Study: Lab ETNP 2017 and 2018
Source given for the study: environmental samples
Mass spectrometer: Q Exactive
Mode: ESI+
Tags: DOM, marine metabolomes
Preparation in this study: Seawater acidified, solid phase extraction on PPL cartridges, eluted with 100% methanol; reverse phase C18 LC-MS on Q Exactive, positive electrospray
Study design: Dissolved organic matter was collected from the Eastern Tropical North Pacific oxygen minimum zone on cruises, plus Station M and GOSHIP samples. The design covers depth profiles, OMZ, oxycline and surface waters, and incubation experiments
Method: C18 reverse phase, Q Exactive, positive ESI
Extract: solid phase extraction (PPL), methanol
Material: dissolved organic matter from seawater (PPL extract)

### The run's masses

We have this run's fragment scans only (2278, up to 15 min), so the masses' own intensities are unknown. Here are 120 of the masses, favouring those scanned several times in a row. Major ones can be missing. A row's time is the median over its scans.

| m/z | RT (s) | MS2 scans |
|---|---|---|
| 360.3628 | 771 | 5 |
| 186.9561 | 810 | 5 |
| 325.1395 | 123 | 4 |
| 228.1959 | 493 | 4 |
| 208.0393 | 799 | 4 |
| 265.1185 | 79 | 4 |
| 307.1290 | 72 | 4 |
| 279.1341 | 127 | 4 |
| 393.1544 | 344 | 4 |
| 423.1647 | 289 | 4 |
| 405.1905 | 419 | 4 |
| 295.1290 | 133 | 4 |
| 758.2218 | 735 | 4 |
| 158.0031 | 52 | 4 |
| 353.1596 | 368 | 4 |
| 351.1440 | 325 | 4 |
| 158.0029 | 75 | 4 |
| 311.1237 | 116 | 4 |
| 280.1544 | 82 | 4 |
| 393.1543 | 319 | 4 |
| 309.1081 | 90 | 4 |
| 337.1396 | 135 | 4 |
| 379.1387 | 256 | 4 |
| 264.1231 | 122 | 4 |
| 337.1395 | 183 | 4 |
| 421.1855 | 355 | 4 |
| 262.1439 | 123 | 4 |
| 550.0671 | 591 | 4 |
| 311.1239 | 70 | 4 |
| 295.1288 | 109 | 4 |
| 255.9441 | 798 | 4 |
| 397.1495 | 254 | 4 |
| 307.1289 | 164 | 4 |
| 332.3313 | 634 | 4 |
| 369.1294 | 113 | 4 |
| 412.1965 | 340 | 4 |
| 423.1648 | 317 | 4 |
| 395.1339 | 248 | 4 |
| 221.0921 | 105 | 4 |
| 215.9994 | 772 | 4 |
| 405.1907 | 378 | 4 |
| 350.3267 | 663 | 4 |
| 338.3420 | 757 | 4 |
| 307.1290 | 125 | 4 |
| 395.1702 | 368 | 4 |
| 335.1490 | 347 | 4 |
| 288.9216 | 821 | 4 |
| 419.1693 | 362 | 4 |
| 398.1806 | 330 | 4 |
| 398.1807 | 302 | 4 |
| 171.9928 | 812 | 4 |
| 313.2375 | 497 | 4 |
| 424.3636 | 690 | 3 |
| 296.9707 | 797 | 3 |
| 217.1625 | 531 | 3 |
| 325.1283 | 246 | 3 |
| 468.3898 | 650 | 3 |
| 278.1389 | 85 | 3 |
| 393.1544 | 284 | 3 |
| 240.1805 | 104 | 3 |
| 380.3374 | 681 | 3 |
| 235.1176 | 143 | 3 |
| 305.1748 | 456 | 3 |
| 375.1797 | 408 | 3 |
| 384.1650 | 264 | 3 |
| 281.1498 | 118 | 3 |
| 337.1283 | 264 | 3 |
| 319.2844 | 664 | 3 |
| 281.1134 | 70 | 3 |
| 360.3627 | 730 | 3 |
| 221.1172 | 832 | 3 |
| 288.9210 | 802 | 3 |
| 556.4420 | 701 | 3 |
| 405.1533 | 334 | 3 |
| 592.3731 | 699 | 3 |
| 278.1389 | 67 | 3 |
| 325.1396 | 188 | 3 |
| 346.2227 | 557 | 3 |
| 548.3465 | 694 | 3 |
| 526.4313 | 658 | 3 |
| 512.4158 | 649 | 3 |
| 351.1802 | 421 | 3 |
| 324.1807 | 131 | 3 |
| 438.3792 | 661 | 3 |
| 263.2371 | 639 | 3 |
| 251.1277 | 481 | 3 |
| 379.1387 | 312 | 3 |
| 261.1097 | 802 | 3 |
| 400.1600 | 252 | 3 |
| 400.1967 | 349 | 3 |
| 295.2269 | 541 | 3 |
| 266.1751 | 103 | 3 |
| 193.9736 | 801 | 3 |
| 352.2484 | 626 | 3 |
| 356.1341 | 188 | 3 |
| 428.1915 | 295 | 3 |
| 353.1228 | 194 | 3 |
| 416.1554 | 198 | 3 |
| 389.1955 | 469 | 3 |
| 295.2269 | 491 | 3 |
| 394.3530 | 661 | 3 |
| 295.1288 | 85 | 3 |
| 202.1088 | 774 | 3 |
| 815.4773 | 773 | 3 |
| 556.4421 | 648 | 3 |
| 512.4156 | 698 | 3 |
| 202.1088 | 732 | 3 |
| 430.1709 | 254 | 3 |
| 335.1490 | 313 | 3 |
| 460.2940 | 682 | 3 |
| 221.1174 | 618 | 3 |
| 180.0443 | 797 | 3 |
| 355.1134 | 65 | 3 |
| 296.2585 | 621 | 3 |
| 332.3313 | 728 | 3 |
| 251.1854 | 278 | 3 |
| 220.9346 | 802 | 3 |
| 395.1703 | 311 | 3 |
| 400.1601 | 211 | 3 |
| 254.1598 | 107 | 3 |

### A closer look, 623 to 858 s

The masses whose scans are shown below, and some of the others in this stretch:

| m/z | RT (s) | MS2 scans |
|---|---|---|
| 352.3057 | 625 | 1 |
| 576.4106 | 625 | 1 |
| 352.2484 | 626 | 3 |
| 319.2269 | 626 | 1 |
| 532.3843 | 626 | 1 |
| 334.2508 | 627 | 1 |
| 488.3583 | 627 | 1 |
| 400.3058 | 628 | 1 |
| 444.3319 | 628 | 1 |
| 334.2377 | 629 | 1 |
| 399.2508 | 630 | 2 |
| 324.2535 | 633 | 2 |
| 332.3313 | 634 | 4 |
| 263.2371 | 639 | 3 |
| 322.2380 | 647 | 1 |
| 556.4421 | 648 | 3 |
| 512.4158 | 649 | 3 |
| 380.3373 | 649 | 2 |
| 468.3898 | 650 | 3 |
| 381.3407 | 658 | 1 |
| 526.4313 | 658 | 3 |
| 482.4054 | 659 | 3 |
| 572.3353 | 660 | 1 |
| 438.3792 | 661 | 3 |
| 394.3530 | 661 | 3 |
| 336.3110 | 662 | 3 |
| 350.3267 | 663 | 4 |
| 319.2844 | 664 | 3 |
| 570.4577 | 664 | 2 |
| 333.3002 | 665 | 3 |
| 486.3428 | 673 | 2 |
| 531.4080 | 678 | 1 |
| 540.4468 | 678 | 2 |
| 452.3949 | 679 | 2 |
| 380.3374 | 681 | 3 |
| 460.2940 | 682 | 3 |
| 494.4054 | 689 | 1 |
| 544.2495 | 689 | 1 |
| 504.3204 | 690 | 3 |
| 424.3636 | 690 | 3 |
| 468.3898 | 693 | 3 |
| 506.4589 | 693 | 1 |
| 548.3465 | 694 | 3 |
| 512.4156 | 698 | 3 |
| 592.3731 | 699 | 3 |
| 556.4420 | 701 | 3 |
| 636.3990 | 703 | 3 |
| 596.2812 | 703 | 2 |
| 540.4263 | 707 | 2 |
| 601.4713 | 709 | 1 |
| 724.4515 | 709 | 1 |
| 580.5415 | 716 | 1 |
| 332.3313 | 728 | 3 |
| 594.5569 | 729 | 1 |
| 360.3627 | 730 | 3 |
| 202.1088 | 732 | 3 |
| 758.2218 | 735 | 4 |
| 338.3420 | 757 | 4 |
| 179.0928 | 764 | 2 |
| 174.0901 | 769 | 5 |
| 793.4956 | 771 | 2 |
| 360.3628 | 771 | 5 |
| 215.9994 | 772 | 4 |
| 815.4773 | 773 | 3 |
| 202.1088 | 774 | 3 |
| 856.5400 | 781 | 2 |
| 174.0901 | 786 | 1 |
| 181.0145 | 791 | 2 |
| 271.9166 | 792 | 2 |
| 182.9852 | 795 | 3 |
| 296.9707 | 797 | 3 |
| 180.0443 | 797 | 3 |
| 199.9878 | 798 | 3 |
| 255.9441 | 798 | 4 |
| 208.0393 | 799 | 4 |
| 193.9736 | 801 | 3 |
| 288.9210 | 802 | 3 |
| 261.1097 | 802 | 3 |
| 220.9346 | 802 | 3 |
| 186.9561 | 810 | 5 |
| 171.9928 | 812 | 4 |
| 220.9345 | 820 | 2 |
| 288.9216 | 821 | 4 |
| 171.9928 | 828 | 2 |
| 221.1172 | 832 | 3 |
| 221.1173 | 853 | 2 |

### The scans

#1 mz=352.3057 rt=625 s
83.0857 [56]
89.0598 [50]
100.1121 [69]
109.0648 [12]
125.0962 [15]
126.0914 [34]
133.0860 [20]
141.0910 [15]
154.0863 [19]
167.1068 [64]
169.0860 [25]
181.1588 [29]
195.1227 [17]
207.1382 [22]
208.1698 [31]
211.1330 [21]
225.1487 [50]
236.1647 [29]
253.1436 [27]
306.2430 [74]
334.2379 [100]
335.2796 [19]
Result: Composition C18H42NO5+; not identified further. Estimated probability 0.95.
Peaks: m/z 335.2796 C18H39O5+ (NH3 lost); m/z 195.1227 C8H19O5+; m/z 181.1588 C12H21O+; m/z 167.1068 C10H15O2+; m/z 141.0910 C8H13O2+; m/z 125.0962 C8H13O+; m/z 109.0648 C7H9O+; m/z 83.0857 C6H11+

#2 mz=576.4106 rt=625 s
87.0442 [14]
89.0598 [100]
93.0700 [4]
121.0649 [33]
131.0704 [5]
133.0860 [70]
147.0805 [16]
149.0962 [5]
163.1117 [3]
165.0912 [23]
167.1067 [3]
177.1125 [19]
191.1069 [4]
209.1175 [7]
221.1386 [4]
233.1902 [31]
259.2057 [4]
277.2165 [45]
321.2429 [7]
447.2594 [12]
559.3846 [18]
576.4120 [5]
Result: [M+NH4]+ of C30H54O9; best candidate, uncertain: Anapoe-X-114, CC(C)(C)CC(C)(C)c1ccc(OCCOCCOCCOCCOCCOCCOCCOCCO)cc1. Estimated probability 0.53.
Peaks: m/z 576.4120 precursor; m/z 559.3846 C30H55O9+ (NH3 lost); m/z 447.2594 C22H39O9+; m/z 277.2165 C18H29O2+; m/z 233.1902 C16H25O+; m/z 209.1175 C12H17O3+; m/z 177.1125 C8H17O4+; m/z 165.0912 C10H13O2+; m/z 149.0962 C10H13O+; m/z 147.0805 C10H11O+; m/z 133.0860 C6H13O3+; m/z 131.0704 C6H11O3+; m/z 121.0649 C8H9O+; m/z 89.0598 C4H9O2+; m/z 87.0442 C4H7O2+
Ranked candidates for C30H54O9 [M+NH4]+: Anapoe-X-114, CC(C)(C)CC(C)(C)c1ccc(OCCOCCOCCOCCOCCOCCOCCOCCO)cc1: 0.53; CCCCCCCCc1ccc(OCCOCCOCCOCCOCCOCCOCCOCCO)cc1: 0.11; other: 0.36

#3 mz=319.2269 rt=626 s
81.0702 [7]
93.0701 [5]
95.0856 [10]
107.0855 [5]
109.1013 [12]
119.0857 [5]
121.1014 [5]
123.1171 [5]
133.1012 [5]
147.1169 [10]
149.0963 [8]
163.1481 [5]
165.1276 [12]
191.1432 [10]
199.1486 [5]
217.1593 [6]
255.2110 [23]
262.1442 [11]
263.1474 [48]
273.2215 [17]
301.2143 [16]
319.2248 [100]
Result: Losses from the precursor: CH2O2 to 273.2215, CH2O2 + H2O to 255.2110. Low-mass fragments fit 165.1276 C11H17O+, 163.1481 C12H19+, 149.0963 C10H13O+, 147.1169 C11H15+, 133.1012 C10H13+, 123.1171 C9H15+, 121.1014 C9H13+, 119.0857 C9H11+, 109.1013 C8H13+, 107.0855 C8H11+, 95.0856 C7H11+, 93.0701 C7H9+, 81.0702 C6H9+.

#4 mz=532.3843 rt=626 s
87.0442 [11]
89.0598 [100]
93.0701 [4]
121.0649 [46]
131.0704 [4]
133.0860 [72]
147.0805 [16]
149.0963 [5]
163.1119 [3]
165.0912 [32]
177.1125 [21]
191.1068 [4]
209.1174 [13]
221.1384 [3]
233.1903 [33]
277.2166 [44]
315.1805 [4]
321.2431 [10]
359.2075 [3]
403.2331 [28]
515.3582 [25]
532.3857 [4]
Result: [M+NH4]+ of C28H50O8, probably CC(C)(C)CC(C)(C)c1ccc(OCCOCCOCCOCCOCCOCCOCCO)cc1. Estimated probability 0.78.
Peaks: m/z 532.3857 precursor; m/z 515.3582 C28H51O8+ (NH3 lost); m/z 403.2331 C20H35O8+ from *c1ccc(OCCOCCOCCOCCOCCOCCOCCO)cc1; m/z 315.1805 C16H27O6+; m/z 277.2166 C18H29O2+ from *CCOCCOc1ccc(C(C)(C)CC(C)(C)C)cc1; m/z 233.1903 C16H25O+ from *CCOc1ccc(C(C)(C)CC(C)(C)C)cc1; m/z 209.1174 C12H17O3+; m/z 165.0912 C10H13O2+; m/z 149.0963 C10H13O+; m/z 147.0805 C10H11O+; m/z 121.0649 C8H9O+; m/z 93.0701 C7H9+; m/z 87.0442 C4H7O2+
Ranked candidates for C28H50O8 [M+NH4]+: CC(C)(C)CC(C)(C)c1ccc(OCCOCCOCCOCCOCCOCCOCCO)cc1: 0.78; other: 0.22

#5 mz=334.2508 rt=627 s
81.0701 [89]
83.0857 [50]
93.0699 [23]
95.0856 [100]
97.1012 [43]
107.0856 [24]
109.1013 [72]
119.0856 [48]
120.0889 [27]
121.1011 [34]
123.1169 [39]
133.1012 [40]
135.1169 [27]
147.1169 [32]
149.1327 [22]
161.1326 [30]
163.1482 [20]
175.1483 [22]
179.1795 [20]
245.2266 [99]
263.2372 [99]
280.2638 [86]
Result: Low-mass fragments fit 163.1482 C12H19+, 161.1326 C12H17+, 149.1327 C11H17+, 147.1169 C11H15+, 135.1169 C10H15+, 133.1012 C10H13+, 123.1169 C9H15+, 121.1011 C9H13+, 119.0856 C9H11+, 109.1013 C8H13+, 107.0856 C8H11+, 97.1012 C7H13+, 95.0856 C7H11+, 93.0699 C7H9+, 83.0857 C6H11+, 81.0701 C6H9+.

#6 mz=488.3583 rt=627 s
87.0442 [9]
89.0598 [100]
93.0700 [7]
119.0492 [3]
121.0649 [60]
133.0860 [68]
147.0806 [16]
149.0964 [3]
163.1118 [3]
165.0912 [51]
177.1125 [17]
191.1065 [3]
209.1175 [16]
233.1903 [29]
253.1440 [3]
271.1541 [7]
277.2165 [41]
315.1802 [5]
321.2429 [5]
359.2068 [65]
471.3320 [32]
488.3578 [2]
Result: [M+NH4]+ of C26H46O7, probably CC(C)(C)CC(C)(C)c1ccc(OCCOCCOCCOCCOCCOCCO)cc1. Estimated probability 0.78. Likely class: Benzene and substituted derivatives.
Peaks: m/z 488.3578 precursor; m/z 471.3320 C26H47O7+ (NH3 lost); m/z 359.2068 C18H31O7+ from *c1ccc(OCCOCCOCCOCCOCCOCCO)cc1; m/z 315.1802 C16H27O6+; m/z 271.1541 C14H23O5+; m/z 233.1903 C16H25O+ from *CCOc1ccc(C(C)(C)CC(C)(C)C)cc1; m/z 209.1175 C12H17O3+; m/z 165.0912 C10H13O2+; m/z 147.0806 C10H11O+; m/z 121.0649 C8H9O+; m/z 93.0700 C7H9+; m/z 87.0442 C4H7O2+
Ranked candidates for C26H46O7 [M+NH4]+: CC(C)(C)CC(C)(C)c1ccc(OCCOCCOCCOCCOCCOCCO)cc1: 0.78; other: 0.22

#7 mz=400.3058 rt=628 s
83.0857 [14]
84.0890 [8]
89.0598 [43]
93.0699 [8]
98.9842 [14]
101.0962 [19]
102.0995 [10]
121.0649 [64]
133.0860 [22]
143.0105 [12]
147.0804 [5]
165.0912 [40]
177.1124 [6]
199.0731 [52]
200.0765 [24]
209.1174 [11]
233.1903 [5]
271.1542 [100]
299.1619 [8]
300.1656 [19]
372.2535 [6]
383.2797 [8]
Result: [M+NH4]+ of C22H38O5; a weak lead is Triton X-45(n=4), CC(C)(C)CC(C)(C)c1ccc(OCCOCCOCCOCCO)cc1 or something close to it. Estimated probability 0.51.
Peaks: m/z 383.2797 C22H39O5+ (NH3 lost); m/z 271.1542 C14H23O5+; m/z 209.1174 C12H17O3+; m/z 165.0912 C10H13O2+; m/z 147.0804 C10H11O+; m/z 121.0649 C8H9O+; m/z 101.0962 C6H13O+; m/z 93.0699 C7H9+; m/z 83.0857 C6H11+
Ranked candidates for C22H38O5 [M+NH4]+: Triton X-45(n=4), CC(C)(C)CC(C)(C)c1ccc(OCCOCCOCCOCCO)cc1: 0.35; other: 0.65

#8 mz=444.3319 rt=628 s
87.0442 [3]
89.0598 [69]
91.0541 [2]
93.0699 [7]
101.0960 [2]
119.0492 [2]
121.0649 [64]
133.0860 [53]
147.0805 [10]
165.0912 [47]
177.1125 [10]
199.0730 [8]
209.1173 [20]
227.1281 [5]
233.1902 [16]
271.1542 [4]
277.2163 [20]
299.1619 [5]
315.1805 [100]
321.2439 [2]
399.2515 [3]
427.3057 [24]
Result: [M+NH4]+ of C24H42O6, probably CC(C)(C)CC(C)(C)c1ccc(OCCOCCOCCOCCOCCO)cc1. Estimated probability 0.76. Likely class: Benzene and substituted derivatives.
Peaks: m/z 427.3057 C24H43O6+ (NH3 lost); m/z 315.1805 C16H27O6+ from *c1ccc(OCCOCCOCCOCCOCCO)cc1; m/z 271.1542 C14H23O5+; m/z 233.1902 C16H25O+ from *CCOc1ccc(C(C)(C)CC(C)(C)C)cc1; m/z 227.1281 C12H19O4+; m/z 209.1173 C12H17O3+; m/z 165.0912 C10H13O2+; m/z 147.0805 C10H11O+; m/z 121.0649 C8H9O+; m/z 93.0699 C7H9+
Ranked candidates for C24H42O6 [M+NH4]+: CC(C)(C)CC(C)(C)c1ccc(OCCOCCOCCOCCOCCO)cc1: 0.76; other: 0.24

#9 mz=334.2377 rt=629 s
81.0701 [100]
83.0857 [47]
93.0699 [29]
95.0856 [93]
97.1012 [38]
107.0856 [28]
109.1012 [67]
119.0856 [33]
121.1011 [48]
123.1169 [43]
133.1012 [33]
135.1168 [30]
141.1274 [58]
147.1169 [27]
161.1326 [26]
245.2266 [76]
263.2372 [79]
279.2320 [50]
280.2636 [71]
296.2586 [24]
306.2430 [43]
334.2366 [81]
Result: Best ion formula, uncertain: C20H32NO3+. Estimated probability 0.82.
Peaks: m/z 334.2366 precursor; m/z 306.2430 C19H32NO2+ (CO lost); m/z 279.2320 C18H31O2+ (C2HNO lost); m/z 263.2372 C18H31O+ (C2HNO2 lost); m/z 245.2266 C18H29+ (C2H3NO3 lost); m/z 161.1326 C12H17+; m/z 147.1169 C11H15+; m/z 141.1274 C9H17O+; m/z 135.1168 C10H15+; m/z 133.1012 C10H13+; m/z 123.1169 C9H15+; m/z 121.1011 C9H13+; m/z 119.0856 C9H11+; m/z 109.1012 C8H13+; m/z 107.0856 C8H11+; m/z 97.1012 C7H13+; m/z 95.0856 C7H11+; m/z 93.0699 C7H9+; m/z 83.0857 C6H11+; m/z 81.0701 C6H9+

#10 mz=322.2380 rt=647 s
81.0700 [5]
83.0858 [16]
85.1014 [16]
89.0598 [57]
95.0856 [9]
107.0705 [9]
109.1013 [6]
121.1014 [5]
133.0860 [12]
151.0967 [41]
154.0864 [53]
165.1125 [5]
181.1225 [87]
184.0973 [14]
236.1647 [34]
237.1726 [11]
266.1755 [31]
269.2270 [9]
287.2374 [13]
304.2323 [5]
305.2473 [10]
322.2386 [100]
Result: C19H32NO3+; most likely C19H31NO3 as [M+H]+. No structure assigned. Estimated probability 0.75.
Peaks: m/z 322.2386 precursor; m/z 266.1755 C15H24NO3+ (C4H8 lost); m/z 237.1726 C14H23NO2+•; m/z 236.1647 C14H22NO2+ (C5H10O lost); m/z 184.0973 C9H14NO3+; m/z 181.1225 C11H17O2+; m/z 154.0864 C8H12NO2+; m/z 121.1014 C9H13+; m/z 109.1013 C8H13+; m/z 107.0705 C4H11O3+; m/z 95.0856 C7H11+; m/z 85.1014 C6H13+; m/z 83.0858 C6H11+; m/z 81.0700 C6H9+

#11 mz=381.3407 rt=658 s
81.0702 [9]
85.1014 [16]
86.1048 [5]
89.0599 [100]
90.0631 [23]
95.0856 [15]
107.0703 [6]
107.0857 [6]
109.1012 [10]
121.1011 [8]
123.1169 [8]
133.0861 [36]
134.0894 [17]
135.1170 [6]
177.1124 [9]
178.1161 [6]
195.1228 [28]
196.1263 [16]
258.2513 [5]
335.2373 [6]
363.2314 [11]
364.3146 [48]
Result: Losses from the precursor: NH3 to 364.3146. Low-mass fragments fit 135.1170 C10H15+, 133.0861 C6H13O3+, 123.1169 C9H15+, 121.1011 C9H13+, 109.1012 C8H13+, 107.0857 C8H11+, 107.0703 C4H11O3+, 95.0856 C7H11+, 89.0599 C4H9O2+, 85.1014 C6H13+, 81.0702 C6H9+. Commonly read as 133.0861 (polyethylene glycol unit), 89.0599 (polyethylene glycol unit), though other structures fit.

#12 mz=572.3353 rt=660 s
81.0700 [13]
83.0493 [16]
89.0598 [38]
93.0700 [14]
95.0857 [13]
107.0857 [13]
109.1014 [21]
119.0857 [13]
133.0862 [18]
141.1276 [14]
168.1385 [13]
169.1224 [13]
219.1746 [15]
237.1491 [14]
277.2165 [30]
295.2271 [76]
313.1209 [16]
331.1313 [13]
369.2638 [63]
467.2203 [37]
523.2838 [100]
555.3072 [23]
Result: Low-mass fragments fit 169.1224 C10H17O2+, 168.1385 C10H18NO+, 141.1276 C9H17O+, 133.0862 C6H13O3+, 119.0857 C9H11+, 109.1014 C8H13+, 107.0857 C8H11+, 95.0857 C7H11+, 93.0700 C7H9+, 89.0598 C4H9O2+, 83.0493 C5H7O+, 81.0700 C6H9+. Commonly read as 133.0862 (polyethylene glycol unit), 89.0598 (polyethylene glycol unit), though other structures fit. Candidate ion formulas, none certain: C29H51NO8P+ 0.33.

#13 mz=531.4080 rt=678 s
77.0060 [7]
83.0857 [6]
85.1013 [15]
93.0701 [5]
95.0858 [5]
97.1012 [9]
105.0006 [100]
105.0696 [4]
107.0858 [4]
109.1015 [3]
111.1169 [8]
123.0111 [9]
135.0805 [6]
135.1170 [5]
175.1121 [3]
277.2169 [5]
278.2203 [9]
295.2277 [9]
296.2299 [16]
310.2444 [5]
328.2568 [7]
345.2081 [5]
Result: C30H59O5S+; most likely C30H58O5S as [M+H]+. No structure assigned. Estimated probability 0.93.
Peaks: m/z 295.2277 C18H31O3+; m/z 277.2169 C18H29O2+; m/z 135.1170 C10H15+; m/z 135.0805 C9H11O+; m/z 123.0111 C3H7O3S+; m/z 111.1169 C8H15+; m/z 105.0006 C3H5O2S+; m/z 97.1012 C7H13+; m/z 95.0858 C7H11+; m/z 93.0701 C7H9+; m/z 85.1013 C6H13+; m/z 83.0857 C6H11+; m/z 77.0060 C2H5OS+
Ranked candidates for C30H58O5S [M+H]+: Didodecyl 3,3'-sulphinylbispropionate, CCCCCCCCCCCCOC(=O)CC[S+]([O-])CCC(=O)OCCCCCCCCCCCC: 0.24; CCCCCCCCCCCCOC(=O)CCSCCC(=O)OCCCCCCCCCCCCO (in silico): 0.09; CCCCCCCCCCCCOC(=O)CCSCCC(=O)OCCCCCCC(O)CCCCC: 0.06; CCCCCCCCCCCCOC(=O)CCSCC(O)C(=O)OCCCCCCCCCCCC: 0.05; CCCCCCCCCCCCOC(=O)CCSCCC(OCCCCCCCCCCCC)=[O+][O-]: 0.04; other: 0.52

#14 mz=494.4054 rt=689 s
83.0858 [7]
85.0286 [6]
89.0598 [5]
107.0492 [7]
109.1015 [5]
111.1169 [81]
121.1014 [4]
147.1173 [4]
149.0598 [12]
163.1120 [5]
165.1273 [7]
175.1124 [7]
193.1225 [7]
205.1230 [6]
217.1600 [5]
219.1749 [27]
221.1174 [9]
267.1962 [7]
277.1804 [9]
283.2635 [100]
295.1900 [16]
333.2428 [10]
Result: Composition C26H56NO7+; not identified further. Estimated probability 0.96. Likely class: Fatty Acyls.
Peaks: m/z 267.1962 C16H27O3+; m/z 221.1174 C13H17O3+; m/z 219.1749 C15H23O+; m/z 205.1230 C13H17O2+; m/z 193.1225 C12H17O2+; m/z 175.1124 C12H15O+; m/z 165.1273 C11H17O+; m/z 163.1120 C11H15O+; m/z 149.0598 C9H9O2+; m/z 147.1173 C11H15+; m/z 121.1014 C9H13+; m/z 111.1169 C8H15+; m/z 109.1015 C8H13+; m/z 107.0492 C7H7O+; m/z 85.0286 C4H5O2+; m/z 83.0858 C6H11+

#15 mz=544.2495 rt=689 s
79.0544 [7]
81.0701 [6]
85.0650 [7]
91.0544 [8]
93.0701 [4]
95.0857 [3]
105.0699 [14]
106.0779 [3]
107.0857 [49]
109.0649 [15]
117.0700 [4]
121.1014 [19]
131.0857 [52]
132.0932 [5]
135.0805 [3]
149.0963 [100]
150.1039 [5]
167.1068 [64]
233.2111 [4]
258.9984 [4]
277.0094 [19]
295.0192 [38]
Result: Low-mass fragments fit 167.1068 C10H15O2+, 149.0963 C10H13O+, 131.0857 C10H11+, 121.1014 C9H13+, 109.0649 C7H9O+, 107.0857 C8H11+, 105.0699 C8H9+, 91.0544 C7H7+, 85.0650 C5H9O+, 81.0701 C6H9+, 79.0544 C6H7+. Candidate ion formulas, none certain: C24H38N3O11+ 0.10.

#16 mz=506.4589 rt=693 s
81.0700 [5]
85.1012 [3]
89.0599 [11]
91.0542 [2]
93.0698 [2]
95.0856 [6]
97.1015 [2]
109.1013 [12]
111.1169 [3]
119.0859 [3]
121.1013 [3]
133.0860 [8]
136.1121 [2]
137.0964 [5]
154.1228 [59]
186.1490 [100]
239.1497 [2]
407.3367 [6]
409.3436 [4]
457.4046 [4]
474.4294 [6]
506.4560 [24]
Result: Best ion formula, uncertain: C32H60NO3+. A better scan would help confirm this. Estimated probability 0.73.
Peaks: m/z 506.4560 precursor; m/z 457.4046 C31H53O2+; m/z 186.1490 C10H20NO2+; m/z 154.1228 C9H16NO+; m/z 137.0964 C9H13O+; m/z 109.1013 C8H13+; m/z 95.0856 C7H11+; m/z 81.0700 C6H9+
Ranked candidates for C32H59NO3 [M+H]+: CCCCCCCCC=CCCCCCCCCCCCC(=O)NCC1(CC(=O)OC)CCCCC1 (in silico): 0.13; other: 0.87

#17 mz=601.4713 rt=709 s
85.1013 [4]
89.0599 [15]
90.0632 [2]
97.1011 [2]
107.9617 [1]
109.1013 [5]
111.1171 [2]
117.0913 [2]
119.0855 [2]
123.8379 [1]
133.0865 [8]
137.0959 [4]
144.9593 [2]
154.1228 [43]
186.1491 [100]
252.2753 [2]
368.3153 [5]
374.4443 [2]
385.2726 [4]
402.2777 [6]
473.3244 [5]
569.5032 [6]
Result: Best ion formula, uncertain: C30H66NO10+. The selected precursor is its M+1 isotope peak. Estimated probability 0.70.

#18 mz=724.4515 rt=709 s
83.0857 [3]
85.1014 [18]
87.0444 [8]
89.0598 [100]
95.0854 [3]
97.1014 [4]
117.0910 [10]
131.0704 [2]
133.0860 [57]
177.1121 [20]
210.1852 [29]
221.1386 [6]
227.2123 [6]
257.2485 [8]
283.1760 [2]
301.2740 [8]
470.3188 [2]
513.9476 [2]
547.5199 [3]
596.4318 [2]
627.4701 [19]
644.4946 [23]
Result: Best ion formula, uncertain: C32H70NO14S+. Estimated probability 0.87. Likely class: Organic sulfuric acids and derivatives.
Peaks: m/z 627.4701 C32H67O11+ (H3NO3S lost); m/z 301.2740 C18H37O3+; m/z 257.2485 C16H33O2+; m/z 221.1386 C10H21O5+; m/z 210.1852 C13H24NO+; m/z 177.1121 C8H17O4+; m/z 133.0860 C6H13O3+; m/z 117.0910 C6H13O2+; m/z 97.1014 C7H13+; m/z 89.0598 C4H9O2+; m/z 87.0444 C4H7O2+; m/z 85.1014 C6H13+

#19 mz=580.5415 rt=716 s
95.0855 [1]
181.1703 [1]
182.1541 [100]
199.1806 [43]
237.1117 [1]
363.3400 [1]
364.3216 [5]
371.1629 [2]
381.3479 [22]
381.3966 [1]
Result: Candidate ion formulas, none certain: C35H70N3O3+ 0.16.

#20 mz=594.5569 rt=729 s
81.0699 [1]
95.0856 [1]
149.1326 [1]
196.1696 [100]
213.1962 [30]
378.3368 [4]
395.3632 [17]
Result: Candidate ion formulas, none certain: C36H72N3O3+ 0.85. Top candidate: [M+H]+ of C36H71N3O3. Assuming C36H72N3O3+: assigned ions: 395.3632 C24H47N2O2+, 378.3368 C24H44NO2+, 213.1962 C12H25N2O+, 196.1696 C12H22NO+.

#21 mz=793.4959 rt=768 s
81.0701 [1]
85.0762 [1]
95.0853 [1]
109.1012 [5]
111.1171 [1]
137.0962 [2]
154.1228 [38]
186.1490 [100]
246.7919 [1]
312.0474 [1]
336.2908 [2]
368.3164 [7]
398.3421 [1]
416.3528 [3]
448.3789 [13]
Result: Low-mass fragments fit 154.1228 C9H16NO+, 109.1012 C8H13+.

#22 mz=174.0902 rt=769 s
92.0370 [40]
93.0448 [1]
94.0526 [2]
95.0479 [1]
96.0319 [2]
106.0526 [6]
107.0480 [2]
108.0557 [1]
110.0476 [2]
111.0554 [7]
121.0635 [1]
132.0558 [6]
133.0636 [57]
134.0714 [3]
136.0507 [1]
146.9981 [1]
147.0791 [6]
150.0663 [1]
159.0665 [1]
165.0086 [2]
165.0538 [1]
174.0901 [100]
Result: Losses from the precursor: HCN to 147.0791. Low-mass fragments fit 134.0714 C7H8N3+, 132.0558 C7H6N3+.

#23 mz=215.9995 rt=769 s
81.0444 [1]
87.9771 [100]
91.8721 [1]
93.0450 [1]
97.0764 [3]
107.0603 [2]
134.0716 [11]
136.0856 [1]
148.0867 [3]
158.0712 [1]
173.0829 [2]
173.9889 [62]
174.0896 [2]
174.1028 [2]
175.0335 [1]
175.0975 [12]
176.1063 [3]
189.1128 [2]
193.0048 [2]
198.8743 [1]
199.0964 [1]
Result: Losses from the precursor: C2H2O to 173.9889.

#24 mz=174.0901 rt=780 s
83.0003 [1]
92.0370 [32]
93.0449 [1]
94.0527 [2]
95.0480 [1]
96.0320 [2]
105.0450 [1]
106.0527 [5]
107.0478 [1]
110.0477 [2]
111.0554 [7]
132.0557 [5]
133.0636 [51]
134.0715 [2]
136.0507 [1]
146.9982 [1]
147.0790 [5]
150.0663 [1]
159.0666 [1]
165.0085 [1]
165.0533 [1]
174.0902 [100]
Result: Losses from the precursor: HCN to 147.0790. Low-mass fragments fit 132.0557 C7H6N3+.

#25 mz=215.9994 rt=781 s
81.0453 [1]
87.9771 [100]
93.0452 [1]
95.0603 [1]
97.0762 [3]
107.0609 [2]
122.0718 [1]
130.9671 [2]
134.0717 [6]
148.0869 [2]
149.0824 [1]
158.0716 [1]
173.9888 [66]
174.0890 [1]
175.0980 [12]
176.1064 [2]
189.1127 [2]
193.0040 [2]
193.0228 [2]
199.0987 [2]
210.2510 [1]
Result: Reads as inorganic or metal-containing ion. A better scan would help confirm this. Estimated probability 0.78.

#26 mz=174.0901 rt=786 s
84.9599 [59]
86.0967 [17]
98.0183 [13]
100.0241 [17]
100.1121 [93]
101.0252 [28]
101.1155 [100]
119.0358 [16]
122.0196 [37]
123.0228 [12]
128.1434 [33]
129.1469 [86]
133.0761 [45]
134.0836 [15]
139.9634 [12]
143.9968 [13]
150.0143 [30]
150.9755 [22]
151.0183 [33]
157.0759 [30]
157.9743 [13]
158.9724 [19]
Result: Low-mass fragments fit 133.0761 C8H9N2+, 100.1121 C6H14N+, 86.0967 C5H12N+. Commonly read as 86.0967 (leucine or isoleucine immonium), though other structures fit.

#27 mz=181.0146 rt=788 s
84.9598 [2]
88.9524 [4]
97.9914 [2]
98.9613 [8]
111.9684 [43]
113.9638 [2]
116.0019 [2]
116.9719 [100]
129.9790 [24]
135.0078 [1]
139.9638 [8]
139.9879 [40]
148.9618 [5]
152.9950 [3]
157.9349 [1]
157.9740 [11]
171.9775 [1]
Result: Reads as inorganic or metal-containing ion. Estimated probability 0.80.

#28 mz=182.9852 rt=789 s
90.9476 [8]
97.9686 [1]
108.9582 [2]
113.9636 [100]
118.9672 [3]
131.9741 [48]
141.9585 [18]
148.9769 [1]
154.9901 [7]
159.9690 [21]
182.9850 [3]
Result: Reads as inorganic or metal-containing ion. Estimated probability 0.80.

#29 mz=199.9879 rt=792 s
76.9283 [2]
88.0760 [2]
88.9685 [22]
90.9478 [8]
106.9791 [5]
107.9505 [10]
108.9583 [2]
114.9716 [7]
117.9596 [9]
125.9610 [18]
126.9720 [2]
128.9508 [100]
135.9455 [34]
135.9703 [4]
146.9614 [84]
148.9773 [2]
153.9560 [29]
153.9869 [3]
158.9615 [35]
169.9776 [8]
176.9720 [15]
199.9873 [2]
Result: Reads as inorganic or metal-containing ion. Estimated probability 0.80.

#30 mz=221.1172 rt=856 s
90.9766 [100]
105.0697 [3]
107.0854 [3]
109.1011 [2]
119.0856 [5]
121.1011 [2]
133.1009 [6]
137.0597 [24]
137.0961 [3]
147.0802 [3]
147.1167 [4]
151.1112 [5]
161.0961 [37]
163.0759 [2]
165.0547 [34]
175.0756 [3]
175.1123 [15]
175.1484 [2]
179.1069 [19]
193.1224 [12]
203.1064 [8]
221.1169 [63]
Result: Composition C13H17O3+; not identified further. Estimated probability 0.99.
Peaks: m/z 221.1169 precursor; m/z 203.1064 C13H15O2+ (H2O lost); m/z 193.1224 C12H17O2+ (CO lost); m/z 179.1069 C11H15O2+ (C2H2O lost); m/z 175.1123 C12H15O+ (CH2O2 lost); m/z 165.0547 C9H9O3+ (C4H8 lost); m/z 161.0961 C11H13O+ (C2H4O2 lost); m/z 151.1112 C10H15O+ (C3H2O2 lost); m/z 137.0597 C8H9O2+ (C5H8O lost); m/z 133.1009 C10H13+ (C3H4O3 lost); m/z 119.0856 C9H11+

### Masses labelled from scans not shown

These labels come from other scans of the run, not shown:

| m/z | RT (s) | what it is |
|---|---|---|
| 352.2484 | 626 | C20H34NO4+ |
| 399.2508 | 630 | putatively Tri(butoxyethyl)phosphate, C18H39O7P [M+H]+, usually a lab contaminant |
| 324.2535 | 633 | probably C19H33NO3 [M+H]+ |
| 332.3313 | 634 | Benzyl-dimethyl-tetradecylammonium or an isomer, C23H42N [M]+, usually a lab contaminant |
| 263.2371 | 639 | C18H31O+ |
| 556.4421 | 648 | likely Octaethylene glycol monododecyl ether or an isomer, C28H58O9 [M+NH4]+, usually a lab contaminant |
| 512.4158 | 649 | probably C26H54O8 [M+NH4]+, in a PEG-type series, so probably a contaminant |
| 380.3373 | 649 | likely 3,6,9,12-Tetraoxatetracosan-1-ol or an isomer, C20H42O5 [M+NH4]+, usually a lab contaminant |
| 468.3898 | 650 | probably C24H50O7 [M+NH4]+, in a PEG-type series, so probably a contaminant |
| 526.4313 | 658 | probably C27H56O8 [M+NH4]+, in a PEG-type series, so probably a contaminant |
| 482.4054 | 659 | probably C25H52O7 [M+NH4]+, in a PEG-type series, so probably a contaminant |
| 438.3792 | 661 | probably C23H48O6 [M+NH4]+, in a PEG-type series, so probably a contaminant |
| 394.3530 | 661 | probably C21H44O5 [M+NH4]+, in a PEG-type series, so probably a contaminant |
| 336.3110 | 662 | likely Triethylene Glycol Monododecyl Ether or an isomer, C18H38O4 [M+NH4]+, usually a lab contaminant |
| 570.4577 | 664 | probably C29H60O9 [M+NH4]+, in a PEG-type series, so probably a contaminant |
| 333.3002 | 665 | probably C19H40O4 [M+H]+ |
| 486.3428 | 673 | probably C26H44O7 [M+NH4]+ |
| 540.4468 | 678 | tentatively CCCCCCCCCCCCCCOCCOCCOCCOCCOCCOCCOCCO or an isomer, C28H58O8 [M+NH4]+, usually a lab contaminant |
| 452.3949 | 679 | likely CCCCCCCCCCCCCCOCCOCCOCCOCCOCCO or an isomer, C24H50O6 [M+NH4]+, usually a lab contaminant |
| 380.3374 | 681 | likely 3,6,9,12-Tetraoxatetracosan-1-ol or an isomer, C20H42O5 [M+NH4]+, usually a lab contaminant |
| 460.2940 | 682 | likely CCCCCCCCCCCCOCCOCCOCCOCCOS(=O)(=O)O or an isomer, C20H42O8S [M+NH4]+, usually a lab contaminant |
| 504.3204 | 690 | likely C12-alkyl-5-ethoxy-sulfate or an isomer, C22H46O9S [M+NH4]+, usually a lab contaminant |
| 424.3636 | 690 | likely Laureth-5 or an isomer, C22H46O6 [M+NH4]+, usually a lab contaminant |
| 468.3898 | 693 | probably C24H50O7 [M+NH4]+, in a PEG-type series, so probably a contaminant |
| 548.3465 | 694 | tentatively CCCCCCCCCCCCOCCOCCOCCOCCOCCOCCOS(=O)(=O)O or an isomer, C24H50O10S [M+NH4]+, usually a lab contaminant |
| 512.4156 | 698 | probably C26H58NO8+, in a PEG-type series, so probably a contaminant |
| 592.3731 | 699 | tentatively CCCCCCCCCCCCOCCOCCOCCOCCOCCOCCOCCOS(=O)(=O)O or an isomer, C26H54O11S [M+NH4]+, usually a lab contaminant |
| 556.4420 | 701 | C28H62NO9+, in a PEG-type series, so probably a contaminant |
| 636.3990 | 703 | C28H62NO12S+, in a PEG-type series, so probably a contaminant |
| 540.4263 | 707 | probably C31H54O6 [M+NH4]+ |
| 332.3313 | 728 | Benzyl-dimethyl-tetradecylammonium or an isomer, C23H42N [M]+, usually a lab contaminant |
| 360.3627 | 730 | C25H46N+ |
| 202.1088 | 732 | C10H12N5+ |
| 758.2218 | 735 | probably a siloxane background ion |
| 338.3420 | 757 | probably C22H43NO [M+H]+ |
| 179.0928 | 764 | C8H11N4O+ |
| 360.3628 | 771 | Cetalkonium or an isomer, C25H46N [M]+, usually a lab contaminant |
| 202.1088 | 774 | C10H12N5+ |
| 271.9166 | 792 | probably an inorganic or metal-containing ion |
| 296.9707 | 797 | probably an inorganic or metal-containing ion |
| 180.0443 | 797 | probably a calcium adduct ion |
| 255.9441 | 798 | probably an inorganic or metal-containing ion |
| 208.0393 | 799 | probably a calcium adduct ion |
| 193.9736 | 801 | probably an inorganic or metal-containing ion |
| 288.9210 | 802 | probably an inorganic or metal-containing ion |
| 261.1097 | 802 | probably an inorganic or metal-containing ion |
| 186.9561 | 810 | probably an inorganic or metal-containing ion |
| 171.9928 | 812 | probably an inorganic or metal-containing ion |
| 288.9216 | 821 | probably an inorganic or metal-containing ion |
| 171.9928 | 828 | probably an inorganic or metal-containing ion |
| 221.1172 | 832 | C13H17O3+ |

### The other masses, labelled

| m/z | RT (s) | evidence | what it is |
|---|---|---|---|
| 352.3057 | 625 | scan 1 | C18H42NO5+ |
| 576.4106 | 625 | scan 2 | tentatively Anapoe-X-114, C30H54O9 [M+NH4]+, usually a lab contaminant |
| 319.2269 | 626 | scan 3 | no label |
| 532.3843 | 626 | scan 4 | likely CC(C)(C)CC(C)(C)c1ccc(OCCOCCOCCOCCOCCOCCOCCO)cc1, C28H50O8 [M+NH4]+, usually a lab contaminant |
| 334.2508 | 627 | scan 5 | no label |
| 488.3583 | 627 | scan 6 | likely CC(C)(C)CC(C)(C)c1ccc(OCCOCCOCCOCCOCCOCCO)cc1, C26H46O7 [M+NH4]+, usually a lab contaminant |
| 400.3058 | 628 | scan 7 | tentatively Triton X-45(n=4) or an isomer, C22H38O5 [M+NH4]+, usually a lab contaminant |
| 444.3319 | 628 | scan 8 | likely CC(C)(C)CC(C)(C)c1ccc(OCCOCCOCCOCCOCCO)cc1, C24H42O6 [M+NH4]+, usually a lab contaminant |
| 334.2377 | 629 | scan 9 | tentatively C20H32NO3+ |
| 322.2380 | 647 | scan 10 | probably C19H31NO3 [M+H]+ |
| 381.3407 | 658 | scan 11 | no label |
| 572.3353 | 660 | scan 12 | no label |
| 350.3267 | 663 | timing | probably [M+NH4]+ of the molecule that gives 333.3002 (C19H40O4) |
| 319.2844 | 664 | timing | probably [M+H]+ of the molecule that gives 336.3110 (likely Triethylene Glycol Monododecyl Ether or an isomer), usually a lab contaminant |
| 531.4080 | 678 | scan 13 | probably C30H58O5S [M+H]+ |
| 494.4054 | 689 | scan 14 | C26H56NO7+ |
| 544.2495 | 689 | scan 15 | no label |
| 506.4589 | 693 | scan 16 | tentatively C32H60NO3+ |
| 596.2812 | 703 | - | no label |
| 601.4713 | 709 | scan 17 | perhaps an isotope peak of C30H66NO10+ |
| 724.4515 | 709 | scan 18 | tentatively C32H70NO14S+, in a PEG-type series, so probably a contaminant |
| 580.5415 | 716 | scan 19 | no label |
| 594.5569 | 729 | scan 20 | no label |
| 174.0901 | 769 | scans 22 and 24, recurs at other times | no label (perhaps background, or a peak's tail) |
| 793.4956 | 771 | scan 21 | no label |
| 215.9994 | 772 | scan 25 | probably an inorganic or metal-containing ion |
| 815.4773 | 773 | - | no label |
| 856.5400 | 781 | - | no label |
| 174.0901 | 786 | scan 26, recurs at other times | no label (perhaps background, or a peak's tail) |
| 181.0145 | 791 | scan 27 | probably an inorganic or metal-containing ion |
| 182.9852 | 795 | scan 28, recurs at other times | probably an inorganic or metal-containing ion (perhaps background, or a peak's tail) |
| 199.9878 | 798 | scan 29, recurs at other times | probably an inorganic or metal-containing ion (perhaps background, or a peak's tail) |
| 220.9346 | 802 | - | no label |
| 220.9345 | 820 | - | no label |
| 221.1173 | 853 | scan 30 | C13H17O3+ |

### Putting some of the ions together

- At 662 s, 2 masses probably come from one molecule, likely Triethylene Glycol Monododecyl Ether or an isomer (C18H38O4), usually a lab contaminant: 336.3110 [M+NH4]+ and 319.2844 [M+H]+.
- At 665 s, 2 masses probably come from one molecule, C19H40O4: 333.3002 [M+H]+ and 350.3267 [M+NH4]+.